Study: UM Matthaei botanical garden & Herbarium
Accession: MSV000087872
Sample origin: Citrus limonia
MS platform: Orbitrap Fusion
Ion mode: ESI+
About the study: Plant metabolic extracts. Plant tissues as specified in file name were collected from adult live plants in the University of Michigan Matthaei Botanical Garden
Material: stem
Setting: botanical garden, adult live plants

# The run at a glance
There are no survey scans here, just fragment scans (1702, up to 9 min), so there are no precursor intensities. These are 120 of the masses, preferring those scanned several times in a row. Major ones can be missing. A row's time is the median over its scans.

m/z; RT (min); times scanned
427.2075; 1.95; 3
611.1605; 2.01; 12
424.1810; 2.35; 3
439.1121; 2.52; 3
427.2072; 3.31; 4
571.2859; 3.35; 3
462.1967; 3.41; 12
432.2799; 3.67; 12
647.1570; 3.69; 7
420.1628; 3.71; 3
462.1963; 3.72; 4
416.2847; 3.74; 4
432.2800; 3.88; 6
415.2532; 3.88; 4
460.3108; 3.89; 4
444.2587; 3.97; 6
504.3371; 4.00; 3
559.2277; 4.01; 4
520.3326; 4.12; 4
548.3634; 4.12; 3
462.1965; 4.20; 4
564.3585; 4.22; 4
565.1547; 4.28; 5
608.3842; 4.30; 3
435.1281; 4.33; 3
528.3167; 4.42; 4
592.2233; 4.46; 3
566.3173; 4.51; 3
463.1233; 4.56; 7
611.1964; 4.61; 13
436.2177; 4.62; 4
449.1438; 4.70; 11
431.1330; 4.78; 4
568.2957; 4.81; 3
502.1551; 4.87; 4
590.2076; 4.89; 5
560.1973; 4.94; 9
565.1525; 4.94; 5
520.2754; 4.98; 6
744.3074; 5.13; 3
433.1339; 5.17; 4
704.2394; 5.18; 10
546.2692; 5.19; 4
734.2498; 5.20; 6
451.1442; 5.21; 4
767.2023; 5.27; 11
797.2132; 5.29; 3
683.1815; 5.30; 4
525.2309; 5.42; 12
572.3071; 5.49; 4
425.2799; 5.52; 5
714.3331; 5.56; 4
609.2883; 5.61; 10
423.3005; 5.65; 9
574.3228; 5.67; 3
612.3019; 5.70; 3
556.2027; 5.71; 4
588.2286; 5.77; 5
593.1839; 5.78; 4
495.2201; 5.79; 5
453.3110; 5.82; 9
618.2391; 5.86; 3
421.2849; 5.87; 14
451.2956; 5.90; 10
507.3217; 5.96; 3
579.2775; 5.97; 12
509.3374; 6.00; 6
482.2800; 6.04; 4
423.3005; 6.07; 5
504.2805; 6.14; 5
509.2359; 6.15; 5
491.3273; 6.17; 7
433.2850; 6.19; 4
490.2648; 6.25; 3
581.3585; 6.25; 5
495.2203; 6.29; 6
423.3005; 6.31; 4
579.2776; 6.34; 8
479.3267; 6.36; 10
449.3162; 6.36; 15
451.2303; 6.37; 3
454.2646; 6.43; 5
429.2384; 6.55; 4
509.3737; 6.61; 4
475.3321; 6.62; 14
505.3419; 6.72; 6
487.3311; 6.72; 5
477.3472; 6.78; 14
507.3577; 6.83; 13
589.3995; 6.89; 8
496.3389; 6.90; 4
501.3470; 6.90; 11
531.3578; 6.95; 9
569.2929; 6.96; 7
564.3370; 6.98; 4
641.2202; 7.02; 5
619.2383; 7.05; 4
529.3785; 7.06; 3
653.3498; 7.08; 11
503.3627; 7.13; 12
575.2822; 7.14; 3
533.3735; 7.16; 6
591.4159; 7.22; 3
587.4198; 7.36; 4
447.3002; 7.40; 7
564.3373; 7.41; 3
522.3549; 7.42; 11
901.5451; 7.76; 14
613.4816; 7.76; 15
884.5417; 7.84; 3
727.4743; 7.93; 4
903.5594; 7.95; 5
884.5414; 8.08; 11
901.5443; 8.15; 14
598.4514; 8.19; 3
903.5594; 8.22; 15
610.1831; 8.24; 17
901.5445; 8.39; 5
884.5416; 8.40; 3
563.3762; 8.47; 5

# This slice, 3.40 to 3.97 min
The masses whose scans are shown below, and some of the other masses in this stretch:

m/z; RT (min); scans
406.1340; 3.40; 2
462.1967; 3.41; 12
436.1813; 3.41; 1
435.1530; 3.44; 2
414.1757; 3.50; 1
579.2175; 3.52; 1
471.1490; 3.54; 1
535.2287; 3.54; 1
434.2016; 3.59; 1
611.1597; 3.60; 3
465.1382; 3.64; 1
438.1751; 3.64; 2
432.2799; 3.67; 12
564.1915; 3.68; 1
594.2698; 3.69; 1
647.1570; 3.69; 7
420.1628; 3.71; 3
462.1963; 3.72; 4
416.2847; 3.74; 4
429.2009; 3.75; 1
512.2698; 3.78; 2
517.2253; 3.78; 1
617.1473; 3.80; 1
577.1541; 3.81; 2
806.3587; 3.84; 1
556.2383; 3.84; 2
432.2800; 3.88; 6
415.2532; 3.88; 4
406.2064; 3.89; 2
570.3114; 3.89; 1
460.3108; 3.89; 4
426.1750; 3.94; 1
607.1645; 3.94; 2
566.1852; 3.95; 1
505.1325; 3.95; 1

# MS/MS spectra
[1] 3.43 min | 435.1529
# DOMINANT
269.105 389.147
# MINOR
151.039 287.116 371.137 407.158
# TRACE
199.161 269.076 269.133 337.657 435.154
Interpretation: Reads as metal adduct ion. (p = 0.74)

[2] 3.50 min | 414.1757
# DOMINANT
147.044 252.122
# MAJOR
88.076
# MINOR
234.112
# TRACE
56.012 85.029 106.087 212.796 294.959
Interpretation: C19H28NO9+; most likely C19H27NO9 as [M+H]+. No structure assigned. (p = 0.95). Class: Cinnamic acids and derivatives.
Annotated peaks:
  85.029 C4H5O2+
  88.076 C4H10NO+
  106.087 C4H12NO2+
  147.044 C9H7O2+
  234.112 C13H16NO3+

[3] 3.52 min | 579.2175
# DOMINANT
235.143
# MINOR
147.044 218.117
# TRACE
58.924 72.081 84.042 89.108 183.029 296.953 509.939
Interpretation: Best ion formula, uncertain: C27H35N2O12+. This ion alone may not settle the call. (p = 0.52).
Annotated peaks:
  72.081 C4H10N+
  89.108 C4H13N2+
  147.044 C9H7O2+
  183.029 C8H7O5+
  218.117 C13H16NO2+
  235.143 C13H19N2O2+

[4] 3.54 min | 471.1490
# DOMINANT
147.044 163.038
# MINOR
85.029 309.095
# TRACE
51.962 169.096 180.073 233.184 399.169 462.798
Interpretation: Composition C21H27O12+; not identified further. (p = 0.97).
Annotated peaks:
  85.029 C4H5O2+
  147.044 C9H7O2+
  163.038 C9H7O3+

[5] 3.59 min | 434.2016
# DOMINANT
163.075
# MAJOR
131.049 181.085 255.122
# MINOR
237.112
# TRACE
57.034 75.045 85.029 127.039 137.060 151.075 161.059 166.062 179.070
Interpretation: Tentatively COc1cc(C=CCO)ccc1OC(CO)COC1OC(CO)C(O)C(O)C1O or a related isomer (C19H28O10, [M+NH4]+). (p = 0.52).
Annotated peaks:
  57.034 C3H5O+
  75.045 C3H7O2+
  85.029 C4H5O2+
  131.049 C9H7O+
  137.060 C8H9O2+
  151.075 C9H11O2+
  161.059 C10H9O2+
  163.075 C10H11O2+
  179.070 C10H11O3+
  181.085 C10H13O3+
  237.112 C13H17O4+
  255.122 C13H19O5+
Chance of each structure for C19H28O10 [M+NH4]+:
  COc1cc(C=CCO)ccc1OC(CO)COC1OC(CO)C(O)C(O)C1O 0.28
  COc1cc(C=CCOC(CO)COC2OC(CO)C(O)C(O)C2O)ccc1O 0.13
  none of these 0.59

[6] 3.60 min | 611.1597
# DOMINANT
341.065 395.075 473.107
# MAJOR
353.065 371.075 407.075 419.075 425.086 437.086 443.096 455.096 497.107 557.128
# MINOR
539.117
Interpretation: Composition C27H31O16+; not identified further.

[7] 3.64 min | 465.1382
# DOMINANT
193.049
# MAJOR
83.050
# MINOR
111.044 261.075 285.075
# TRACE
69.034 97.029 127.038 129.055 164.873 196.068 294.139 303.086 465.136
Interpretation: Best ion formula, uncertain: C22H25O11+. (p = 0.78).
Annotated peaks:
  83.050 C5H7O+
  97.029 C5H5O2+
  111.044 C6H7O2+
  127.038 C6H7O3+
  129.055 C6H9O3+
  193.049 C10H9O4+
  285.075 C16H13O5+
  465.136 C22H25O11+ (precursor)

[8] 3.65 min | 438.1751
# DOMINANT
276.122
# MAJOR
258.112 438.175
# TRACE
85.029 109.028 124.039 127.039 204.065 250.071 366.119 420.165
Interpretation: C21H28NO9+; most likely C21H27NO9 as [M+H]+. No structure assigned. (p = 0.96). Class: Quinolines and derivatives.
Annotated peaks:
  204.065 C11H10NO3+
  258.112 C15H16NO3+
  276.122 C15H18NO4+
  438.175 C21H28NO9+ (precursor)

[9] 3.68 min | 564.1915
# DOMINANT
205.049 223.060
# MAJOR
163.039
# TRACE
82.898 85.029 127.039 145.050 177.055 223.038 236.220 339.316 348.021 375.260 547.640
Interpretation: C23H34NO15+; most likely C23H30O15 as [M+NH4]+. No structure assigned. (p = 0.73).
Annotated peaks:
  85.029 C4H5O2+
  127.039 C6H7O3+
  145.050 C6H9O4+
  163.039 C9H7O3+
  177.055 C10H9O3+
  205.049 C11H9O4+
  223.060 C11H11O5+

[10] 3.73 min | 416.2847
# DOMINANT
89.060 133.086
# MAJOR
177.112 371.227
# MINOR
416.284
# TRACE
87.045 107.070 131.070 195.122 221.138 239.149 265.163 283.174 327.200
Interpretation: C18H42NO9+; most likely C18H38O9 as [M+NH4]+. No structure assigned. (p = 0.84). Class: Organooxygen compounds.
Annotated peaks:
  89.060 C4H9O2+
  133.086 C6H13O3+
  177.112 C8H17O4+
  221.138 C10H21O5+
  371.227 C16H35O9+
  416.284 C18H42NO9+ (precursor)
Chance of each structure for C18H38O9 [M+NH4]+:
  3,6,9,12,15,18,21,24-octaoxahexacosan-1-ol, CCOCCOCCOCCOCCOCCOCCOCCOCCO 0.41
  none of these 0.59

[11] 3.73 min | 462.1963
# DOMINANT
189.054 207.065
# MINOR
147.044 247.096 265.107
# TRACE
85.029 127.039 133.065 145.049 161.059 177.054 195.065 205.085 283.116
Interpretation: C20H32NO11+; most likely C20H28O11 as [M+NH4]+. No structure assigned. (p = 0.99). Class: Organooxygen compounds.
Annotated peaks:
  85.029 C4H5O2+
  147.044 C9H7O2+
  189.054 C11H9O3+
  195.065 C10H11O4+
  205.085 C12H13O3+
  207.065 C11H11O4+
  247.096 C14H15O4+
  265.107 C14H17O5+
Chance of each structure for C20H28O11 [M+NH4]+:
  CC(C)(O)C1Oc2ccc(CCC(=O)O)c(OC3OC(CO)C(O)C(O)C3O)c2C1O 0.19
  none of these 0.81

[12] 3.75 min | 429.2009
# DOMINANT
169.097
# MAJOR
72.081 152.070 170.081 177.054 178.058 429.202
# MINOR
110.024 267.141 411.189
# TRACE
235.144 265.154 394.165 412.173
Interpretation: C23H29N2O6+; most likely C23H28N2O6 as [M+H]+. No structure assigned. (p = 0.90).
Annotated peaks:
  72.081 C4H10N+
  110.024 C5H4NO2+
  152.070 C8H10NO2+
  169.097 C8H13N2O2+
  170.081 C8H12NO3+
  177.054 C10H9O3+
  235.144 C13H19N2O2+
  265.154 C14H21N2O3+
  394.165 C23H24NO5+
  429.202 C23H29N2O6+ (precursor)

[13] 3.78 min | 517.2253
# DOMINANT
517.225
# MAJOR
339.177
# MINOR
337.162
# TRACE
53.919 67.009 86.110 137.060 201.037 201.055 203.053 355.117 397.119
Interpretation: C22H38NaO12+; most likely C22H38O12 as [M+Na]+. No structure assigned. (p = 0.98).
Annotated peaks:
  201.037 C6H10NaO6+
  201.055 C12H9O3+
  203.053 C6H12NaO6+
  337.162 C16H26NaO6+
  339.177 C16H28NaO6+
  517.225 C22H38NaO12+ (precursor)
Chance of each structure for C22H38O12 [M+Na]+:
  C=CC(C)(CCC=C(C)COC1OC(CO)C(O)C(O)C1O)OC1OC(CO)C(O)C(O)C1O (in silico) 0.15
  CC(=CCOC1OC(CO)C(O)C(O)C1O)CCC=C(C)COC1OC(CO)C(O)C(O)C1O 0.13
  none of these 0.72

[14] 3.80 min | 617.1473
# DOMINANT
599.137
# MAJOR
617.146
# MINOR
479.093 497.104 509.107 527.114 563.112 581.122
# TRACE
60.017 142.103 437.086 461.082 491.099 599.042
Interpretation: [M+Na]+ of C27H30O15, probably Vicenin 2, O=c1cc(-c2ccc(O)cc2)oc2c(C3OC(CO)C(O)C(O)C3O)c(O)c(C3OC(CO)C(O)C(O)C3O)c(O)c12. (p = 0.83). Class: Flavonoids.
Annotated peaks:
  437.086 C21H18NaO9+
  491.099 C26H19O10+
  497.104 C23H22NaO11+
  599.137 C27H28NaO14+
  617.146 C27H30NaO15+ (precursor)
Chance of each structure for C27H30O15 [M+Na]+:
  Vicenin 2, O=c1cc(-c2ccc(O)cc2)oc2c(C3OC(CO)C(O)C(O)C3O)c(O)c(C3OC(CO)C(O)C(O)C3O)c(O)c12 0.83
  O=c1c(-c2ccc(O)cc2)coc2c(C3OC(CO)C(O)C(O)C3O)c(O)c(C3OC(CO)C(O)C(O)C3O)c(O)c12 0.04
  none of these 0.13

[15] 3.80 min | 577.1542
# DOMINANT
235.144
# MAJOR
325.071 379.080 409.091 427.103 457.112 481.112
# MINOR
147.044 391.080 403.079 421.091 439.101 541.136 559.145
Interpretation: Composition C27H29O14+; not identified further. (p = 1.00).
Annotated peaks:
  147.044 C9H7O2+
  325.071 C18H13O6+
  379.080 C21H15O7+
  409.091 C22H17O8+
  427.103 C22H19O9+
  457.112 C23H21O10+
  481.112 C25H21O10+
  541.136 C27H25O12+
  559.145 C27H27O13+
Chance of each structure for C27H30O15 [M+H-H2O]+:
  Vicenin 2, O=c1cc(-c2ccc(O)cc2)oc2c(C3OC(CO)C(O)C(O)C3O)c(O)c(C3OC(CO)C(O)C(O)C3O)c(O)c12 0.17
  O=c1c(-c2ccc(O)cc2)coc2c(C3OC(CO)C(O)C(O)C3O)c(O)c(C3OC(CO)C(O)C(O)C3O)c(O)c12 0.09
  none of these 0.74

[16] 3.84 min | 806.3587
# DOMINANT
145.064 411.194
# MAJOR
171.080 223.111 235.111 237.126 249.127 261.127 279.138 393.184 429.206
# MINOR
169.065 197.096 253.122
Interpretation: Best ion formula, uncertain: C40H56NO16+. (p = 0.82).
Annotated peaks:
  145.064 C10H9O+
  169.065 C12H9O+
  171.080 C12H11O+
  197.096 C14H13O+
  223.111 C16H15O+
  235.111 C17H15O+
  249.127 C18H17O+
  253.122 C17H17O2+
  261.127 C19H17O+
  279.138 C19H19O2+
  393.184 C28H25O2+
  429.206 C28H29O4+

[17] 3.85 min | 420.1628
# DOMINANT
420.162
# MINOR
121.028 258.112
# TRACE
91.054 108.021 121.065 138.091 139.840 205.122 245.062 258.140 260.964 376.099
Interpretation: Precursor loses C6H10O5 to 258.112. Small ions: 138.091 C8H12NO+, 121.065 C8H9O+.

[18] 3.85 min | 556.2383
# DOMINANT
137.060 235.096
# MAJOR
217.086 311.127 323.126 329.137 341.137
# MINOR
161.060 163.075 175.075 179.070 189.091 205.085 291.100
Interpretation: Tentatively COc1cc(C2OCC(C(O)c3ccc(OC4OC(CO)C(O)C(O)C4O)c(OC)c3)C2CO)ccc1O or a related isomer (C26H34O12, [M+NH4]+). (p = 0.51). Class: Lignan glycosides.
Annotated peaks:
  137.060 C8H9O2+
  161.060 C10H9O2+
  163.075 C10H11O2+
  175.075 C11H11O2+
  179.070 C10H11O3+
  189.091 C12H13O2+
  205.085 C12H13O3+
  217.086 C13H13O3+
  235.096 C13H15O4+

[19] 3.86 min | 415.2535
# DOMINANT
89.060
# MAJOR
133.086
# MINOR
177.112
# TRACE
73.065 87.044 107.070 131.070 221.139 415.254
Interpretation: Tentative: Nonaethylene glycol (C18H38O10, [M+H]+), OCCOCCOCCOCCOCCOCCOCCOCCOCCO, or a close isomer. Belongs to Organooxygen compounds.
Annotated peaks:
  87.044 C4H7O2+
  89.060 C4H9O2+
  107.070 C4H11O3+
  131.070 C6H11O3+
  133.086 C6H13O3+
  177.112 C8H17O4+
  221.139 C10H21O5+
  415.254 C18H39O10+ (precursor)

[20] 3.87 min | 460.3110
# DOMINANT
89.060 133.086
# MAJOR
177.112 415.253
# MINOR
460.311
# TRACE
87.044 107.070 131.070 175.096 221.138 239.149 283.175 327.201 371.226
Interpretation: Tentatively PEG-10EO, CCOCCOCCOCCOCCOCCOCCOCCOCCOCCO (C20H42O10, [M+NH4]+). (p = 0.55). Class: Organooxygen compounds.
Annotated peaks:
  87.044 C4H7O2+
  89.060 C4H9O2+
  131.070 C6H11O3+
  133.086 C6H13O3+
  177.112 C8H17O4+
  221.138 C10H21O5+
  415.253 C18H39O10+
  460.311 C20H46NO10+ (precursor)
Chance of each structure for C20H42O10 [M+NH4]+:
  PEG-10EO, CCOCCOCCOCCOCCOCCOCCOCCOCCOCCO 0.55
  none of these 0.45

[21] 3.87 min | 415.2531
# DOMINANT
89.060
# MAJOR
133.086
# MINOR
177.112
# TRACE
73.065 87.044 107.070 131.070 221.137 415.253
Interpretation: C18H38O10, [M+H]+: Nonaethylene glycol or an isomer (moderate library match). OCCOCCOCCOCCOCCOCCOCCOCCOCCO.
Annotated peaks:
  87.044 C4H7O2+
  89.060 C4H9O2+
  107.070 C4H11O3+
  131.070 C6H11O3+
  133.086 C6H13O3+
  177.112 C8H17O4+
  415.253 C18H39O10+ (precursor)

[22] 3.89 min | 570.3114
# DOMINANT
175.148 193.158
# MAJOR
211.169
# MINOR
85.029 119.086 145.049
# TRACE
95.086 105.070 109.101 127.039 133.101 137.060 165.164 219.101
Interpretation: C25H48NO13+; most likely C25H44O13 as [M+NH4]+. No structure assigned. (p = 0.97).
Annotated peaks:
  85.029 C4H5O2+
  95.086 C7H11+
  105.070 C8H9+
  119.086 C9H11+
  127.039 C6H7O3+
  133.101 C10H13+
  137.060 C8H9O2+
  145.049 C6H9O4+
  165.164 C12H21+
  175.148 C13H19+
  193.158 C13H21O+
  211.169 C13H23O2+

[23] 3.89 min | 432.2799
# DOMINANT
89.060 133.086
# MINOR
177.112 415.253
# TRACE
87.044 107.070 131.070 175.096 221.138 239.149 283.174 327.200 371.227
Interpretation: Elutes with scan 19, and the two masses fit one molecule, C18H38O10, as [M+H]+ there and [M+NH4]+ here. [M+NH4]+ of C18H38O10, probably Nonaethylene glycol, OCCOCCOCCOCCOCCOCCOCCOCCOCCO. (p = 0.88).
Annotated peaks:
  87.044 C4H7O2+
  89.060 C4H9O2+ (*CCOCCO)
  133.086 C6H13O3+ (*CCOCCOCCO)
  177.112 C8H17O4+ (*CCOCCOCCOCCO)
  221.138 C10H21O5+ (*CCOCCOCCOCCOCCO)
  415.253 C18H39O10+
Chance of each structure for C18H38O10 [M+NH4]+:
  Nonaethylene glycol, OCCOCCOCCOCCOCCOCCOCCOCCOCCO 0.88
  none of these 0.12

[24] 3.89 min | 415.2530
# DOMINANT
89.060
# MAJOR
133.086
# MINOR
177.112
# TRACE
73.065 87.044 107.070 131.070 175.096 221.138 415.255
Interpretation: Appears at about the same time as scan 23, and together they fit one molecule, C18H38O10, as [M+NH4]+ there and [M+H]+ here. C18H38O10, [M+H]+: Nonaethylene glycol or an isomer (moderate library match). OCCOCCOCCOCCOCCOCCOCCOCCOCCO.
Annotated peaks:
  87.044 C4H7O2+
  89.060 C4H9O2+
  107.070 C4H11O3+
  131.070 C6H11O3+
  133.086 C6H13O3+
  175.096 C8H15O4+
  177.112 C8H17O4+
  221.138 C10H21O5+
  415.255 C18H39O10+ (precursor)

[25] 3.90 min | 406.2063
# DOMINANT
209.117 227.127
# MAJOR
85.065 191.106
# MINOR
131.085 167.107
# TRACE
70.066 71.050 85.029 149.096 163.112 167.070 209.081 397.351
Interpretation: Composition C18H32NO9+; not identified further. (p = 1.00).
Annotated peaks:
  71.050 C4H7O+
  85.029 C4H5O2+
  85.065 C5H9O+
  131.085 C10H11+
  149.096 C10H13O+
  163.112 C11H15O+
  167.070 C9H11O3+
  167.107 C10H15O2+
  191.106 C12H15O2+
  209.081 C11H13O4+
  209.117 C12H17O3+
  227.127 C12H19O4+

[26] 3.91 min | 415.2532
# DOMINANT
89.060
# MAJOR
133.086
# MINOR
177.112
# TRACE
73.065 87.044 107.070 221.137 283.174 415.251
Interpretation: Appears at about the same time as scan 23, and together they fit one molecule, C18H38O10, as [M+NH4]+ there and [M+H]+ here. [M+H]+ of C18H38O10. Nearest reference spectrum Nonaethylene glycol, OCCOCCOCCOCCOCCOCCOCCOCCOCCO; the fit is partial, so an isomer is as likely.
Annotated peaks:
  87.044 C4H7O2+
  89.060 C4H9O2+
  107.070 C4H11O3+
  133.086 C6H13O3+
  177.112 C8H17O4+
  415.251 C18H39O10+ (precursor)

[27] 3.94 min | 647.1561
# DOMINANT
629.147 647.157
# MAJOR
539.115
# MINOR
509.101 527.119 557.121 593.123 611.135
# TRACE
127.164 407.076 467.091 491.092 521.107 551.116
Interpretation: C28H32NaO16+; most likely C28H32O16 as [M+Na]+. No structure assigned. (p = 0.98).
Annotated peaks:
  527.119 C26H23O12+
  629.147 C28H30NaO15+
  647.157 C28H32NaO16+ (precursor)
Chance of each structure for C28H32O16 [M+Na]+:
  3,8-Di-C-glucopyranosyldiosmetin, COc1ccc(-c2oc3c(C4OC(CO)C(O)C(O)C4O)c(O)cc(O)c3c(=O)c2C2OC(CO)C(O)C(O)C2O)cc1O 0.19
  COc1cc(-c2cc(=O)c3c(O)c(C4OC(CO)C(O)C(O)C4O)c(O)c(C4OC(CO)C(O)C(O)C4O)c3o2)ccc1O 0.10
  COc1ccc(-c2cc(=O)c3c(O)c(C4OC(CO)C(O)C(O)C4O)c(O)c(C4OC(CO)C(O)C(O)C4O)c3o2)cc1O 0.10
  COc1ccc(-c2oc3c(C4OC(CO)C(O)C(O)C4O)c(O)c(C4OC(CO)C(O)C(O)C4O)c(O)c3c(=O)c2O)cc1 0.04
  none of these 0.57

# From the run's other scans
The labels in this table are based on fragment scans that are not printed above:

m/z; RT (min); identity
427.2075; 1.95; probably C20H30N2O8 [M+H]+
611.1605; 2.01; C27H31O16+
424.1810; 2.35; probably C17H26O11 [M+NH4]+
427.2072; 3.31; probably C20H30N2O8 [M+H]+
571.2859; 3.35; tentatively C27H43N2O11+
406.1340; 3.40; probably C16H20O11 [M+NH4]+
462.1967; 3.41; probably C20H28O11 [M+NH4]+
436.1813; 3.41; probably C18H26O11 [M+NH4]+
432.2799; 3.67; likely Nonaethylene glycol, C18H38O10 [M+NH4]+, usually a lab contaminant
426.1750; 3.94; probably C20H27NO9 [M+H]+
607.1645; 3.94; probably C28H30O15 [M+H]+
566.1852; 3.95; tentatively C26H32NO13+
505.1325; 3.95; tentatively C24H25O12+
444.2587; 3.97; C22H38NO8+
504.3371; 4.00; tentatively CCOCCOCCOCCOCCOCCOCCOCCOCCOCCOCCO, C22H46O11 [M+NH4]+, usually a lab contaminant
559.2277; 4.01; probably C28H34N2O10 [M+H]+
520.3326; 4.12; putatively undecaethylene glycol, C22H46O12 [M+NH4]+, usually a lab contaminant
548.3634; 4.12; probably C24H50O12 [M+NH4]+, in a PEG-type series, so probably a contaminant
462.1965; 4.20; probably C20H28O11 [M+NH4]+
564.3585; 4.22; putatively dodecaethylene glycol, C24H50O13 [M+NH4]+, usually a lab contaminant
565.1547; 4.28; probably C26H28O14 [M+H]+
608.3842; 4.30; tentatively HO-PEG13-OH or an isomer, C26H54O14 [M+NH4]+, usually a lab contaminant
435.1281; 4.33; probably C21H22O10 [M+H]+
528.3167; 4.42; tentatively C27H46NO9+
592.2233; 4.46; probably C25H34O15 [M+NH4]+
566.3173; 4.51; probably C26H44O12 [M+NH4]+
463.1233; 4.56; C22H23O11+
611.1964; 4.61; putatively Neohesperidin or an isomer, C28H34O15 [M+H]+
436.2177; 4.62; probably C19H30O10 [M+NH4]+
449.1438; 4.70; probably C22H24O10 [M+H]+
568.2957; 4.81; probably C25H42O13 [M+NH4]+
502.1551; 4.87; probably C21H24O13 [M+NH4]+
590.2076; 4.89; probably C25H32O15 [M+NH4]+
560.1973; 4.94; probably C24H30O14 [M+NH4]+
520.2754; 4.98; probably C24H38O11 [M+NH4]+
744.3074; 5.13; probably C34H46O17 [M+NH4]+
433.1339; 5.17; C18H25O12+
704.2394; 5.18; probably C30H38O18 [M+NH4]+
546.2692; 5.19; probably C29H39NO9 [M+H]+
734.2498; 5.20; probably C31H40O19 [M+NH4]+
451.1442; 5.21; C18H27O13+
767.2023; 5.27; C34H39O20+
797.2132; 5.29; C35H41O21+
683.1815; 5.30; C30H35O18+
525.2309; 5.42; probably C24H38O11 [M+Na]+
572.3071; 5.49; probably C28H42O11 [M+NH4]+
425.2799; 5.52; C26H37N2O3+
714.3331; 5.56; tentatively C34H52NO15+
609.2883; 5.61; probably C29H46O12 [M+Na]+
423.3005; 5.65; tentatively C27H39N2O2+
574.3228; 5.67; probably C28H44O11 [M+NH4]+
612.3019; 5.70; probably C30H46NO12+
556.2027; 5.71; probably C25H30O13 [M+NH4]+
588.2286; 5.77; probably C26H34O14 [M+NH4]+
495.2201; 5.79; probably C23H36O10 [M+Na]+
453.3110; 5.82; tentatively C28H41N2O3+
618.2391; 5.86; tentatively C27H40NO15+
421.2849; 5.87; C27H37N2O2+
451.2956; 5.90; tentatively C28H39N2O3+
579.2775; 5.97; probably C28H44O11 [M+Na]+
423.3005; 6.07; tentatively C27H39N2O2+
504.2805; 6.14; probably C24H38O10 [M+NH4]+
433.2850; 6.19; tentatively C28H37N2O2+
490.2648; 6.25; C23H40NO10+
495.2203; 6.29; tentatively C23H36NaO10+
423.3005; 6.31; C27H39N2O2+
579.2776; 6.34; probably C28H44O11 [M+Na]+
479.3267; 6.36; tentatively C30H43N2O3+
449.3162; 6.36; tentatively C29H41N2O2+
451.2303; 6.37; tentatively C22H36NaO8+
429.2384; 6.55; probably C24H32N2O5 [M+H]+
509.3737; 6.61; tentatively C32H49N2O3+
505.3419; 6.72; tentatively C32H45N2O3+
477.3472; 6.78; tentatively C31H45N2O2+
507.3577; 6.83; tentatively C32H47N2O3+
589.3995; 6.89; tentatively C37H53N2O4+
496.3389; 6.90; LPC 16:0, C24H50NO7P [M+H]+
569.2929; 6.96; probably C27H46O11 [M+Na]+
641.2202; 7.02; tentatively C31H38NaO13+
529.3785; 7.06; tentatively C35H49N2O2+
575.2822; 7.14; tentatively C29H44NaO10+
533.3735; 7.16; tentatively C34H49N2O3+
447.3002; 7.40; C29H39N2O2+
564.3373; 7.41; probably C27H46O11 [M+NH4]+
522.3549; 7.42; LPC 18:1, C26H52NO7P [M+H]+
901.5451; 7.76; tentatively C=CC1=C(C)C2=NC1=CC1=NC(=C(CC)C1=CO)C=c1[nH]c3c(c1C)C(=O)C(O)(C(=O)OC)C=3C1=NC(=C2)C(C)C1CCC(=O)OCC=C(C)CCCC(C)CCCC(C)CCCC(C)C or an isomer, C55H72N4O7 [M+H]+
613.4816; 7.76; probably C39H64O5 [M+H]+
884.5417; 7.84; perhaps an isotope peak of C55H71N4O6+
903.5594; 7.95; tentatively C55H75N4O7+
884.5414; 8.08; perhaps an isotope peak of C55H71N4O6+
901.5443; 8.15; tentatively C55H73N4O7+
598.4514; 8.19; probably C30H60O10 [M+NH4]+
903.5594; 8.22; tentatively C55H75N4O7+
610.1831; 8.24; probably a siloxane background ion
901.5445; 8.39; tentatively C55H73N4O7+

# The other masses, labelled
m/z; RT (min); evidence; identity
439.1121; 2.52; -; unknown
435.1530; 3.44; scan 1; probably a metal adduct ion
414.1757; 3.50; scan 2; probably C19H27NO9 [M+H]+
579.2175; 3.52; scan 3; tentatively C27H35N2O12+
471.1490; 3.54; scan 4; C21H27O12+
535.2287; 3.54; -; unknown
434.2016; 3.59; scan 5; tentatively COc1cc(C=CCO)ccc1OC(CO)COC1OC(CO)C(O)C(O)C1O or an isomer, C19H28O10 [M+NH4]+
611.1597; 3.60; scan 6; probably C27H31O16+
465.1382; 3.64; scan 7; tentatively C22H25O11+
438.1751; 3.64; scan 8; probably C21H27NO9 [M+H]+
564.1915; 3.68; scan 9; probably C23H30O15 [M+NH4]+
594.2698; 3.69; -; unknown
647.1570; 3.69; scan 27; probably C28H32O16 [M+Na]+
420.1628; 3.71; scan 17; unknown
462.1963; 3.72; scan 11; probably C20H28O11 [M+NH4]+
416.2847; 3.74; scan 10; probably C18H38O9 [M+NH4]+, in a PEG-type series, so probably a contaminant
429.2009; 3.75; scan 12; probably C23H28N2O6 [M+H]+
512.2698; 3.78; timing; probably [M+NH4]+ of the molecule that gives 517.2253 (C22H38O12)
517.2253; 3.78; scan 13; probably C22H38O12 [M+Na]+
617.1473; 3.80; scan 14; likely Vicenin 2, C27H30O15 [M+Na]+
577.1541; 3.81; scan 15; C27H29O14+
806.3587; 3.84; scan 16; tentatively C40H56NO16+
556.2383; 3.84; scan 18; tentatively COc1cc(C2OCC(C(O)c3ccc(OC4OC(CO)C(O)C(O)C4O)c(OC)c3)C2CO)ccc1O or an isomer, C26H34O12 [M+NH4]+
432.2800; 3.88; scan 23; likely Nonaethylene glycol, C18H38O10 [M+NH4]+, usually a lab contaminant
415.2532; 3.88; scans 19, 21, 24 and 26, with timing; probably [M+H]+ of the molecule that gives 432.2800 (likely Nonaethylene glycol), usually a lab contaminant
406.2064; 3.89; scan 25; C18H32NO9+
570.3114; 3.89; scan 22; probably C25H44O13 [M+NH4]+
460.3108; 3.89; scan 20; tentatively PEG-10EO, C20H42O10 [M+NH4]+, usually a lab contaminant
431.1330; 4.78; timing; probably [M+H-H2O]+ of the molecule that gives 449.1438 (C22H24O10)
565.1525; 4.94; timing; probably [M+Na]+ of the molecule that gives 560.1973 (C24H30O14)
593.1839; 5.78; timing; probably [M+Na]+ of the molecule that gives 588.2286 (C26H34O14)
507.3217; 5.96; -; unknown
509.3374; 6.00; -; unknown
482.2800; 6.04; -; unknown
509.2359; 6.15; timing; probably [M+Na]+ of the molecule that gives 504.2805 (C24H38O10)
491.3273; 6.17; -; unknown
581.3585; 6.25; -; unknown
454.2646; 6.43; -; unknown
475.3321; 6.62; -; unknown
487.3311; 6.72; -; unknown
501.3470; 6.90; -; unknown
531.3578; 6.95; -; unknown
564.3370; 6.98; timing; probably [M+NH4]+ of the molecule that gives 569.2929 (C27H46O11)
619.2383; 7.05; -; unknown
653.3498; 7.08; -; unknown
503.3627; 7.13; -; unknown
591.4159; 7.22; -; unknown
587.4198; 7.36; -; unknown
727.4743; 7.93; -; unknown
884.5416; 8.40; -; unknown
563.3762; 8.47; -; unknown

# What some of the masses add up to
- At 3.78 min, 2 masses probably come from one molecule, C22H38O12: 517.2253 [M+Na]+ and 512.2698 [M+NH4]+.
- At 3.88 min, 2 masses probably come from one molecule, likely Nonaethylene glycol (C18H38O10), usually a lab contaminant: 432.2800 [M+NH4]+ and 415.2532 [M+H]+.
- At 4.70 min, 2 masses probably come from one molecule, C22H24O10: 449.1438 [M+H]+ and 431.1330 [M+H-H2O]+.
- At 4.94 min, 2 masses probably come from one molecule, C24H30O14: 560.1973 [M+NH4]+ and 565.1525 [M+Na]+.
- At 5.77 min, 2 masses probably come from one molecule, C26H34O14: 588.2286 [M+NH4]+ and 593.1839 [M+Na]+.
- At 6.14 min, 2 masses probably come from one molecule, C24H38O10: 504.2805 [M+NH4]+ and 509.2359 [M+Na]+.
- At 6.96 min, 2 masses probably come from one molecule, C27H46O11: 569.2929 [M+Na]+ and 564.3370 [M+NH4]+.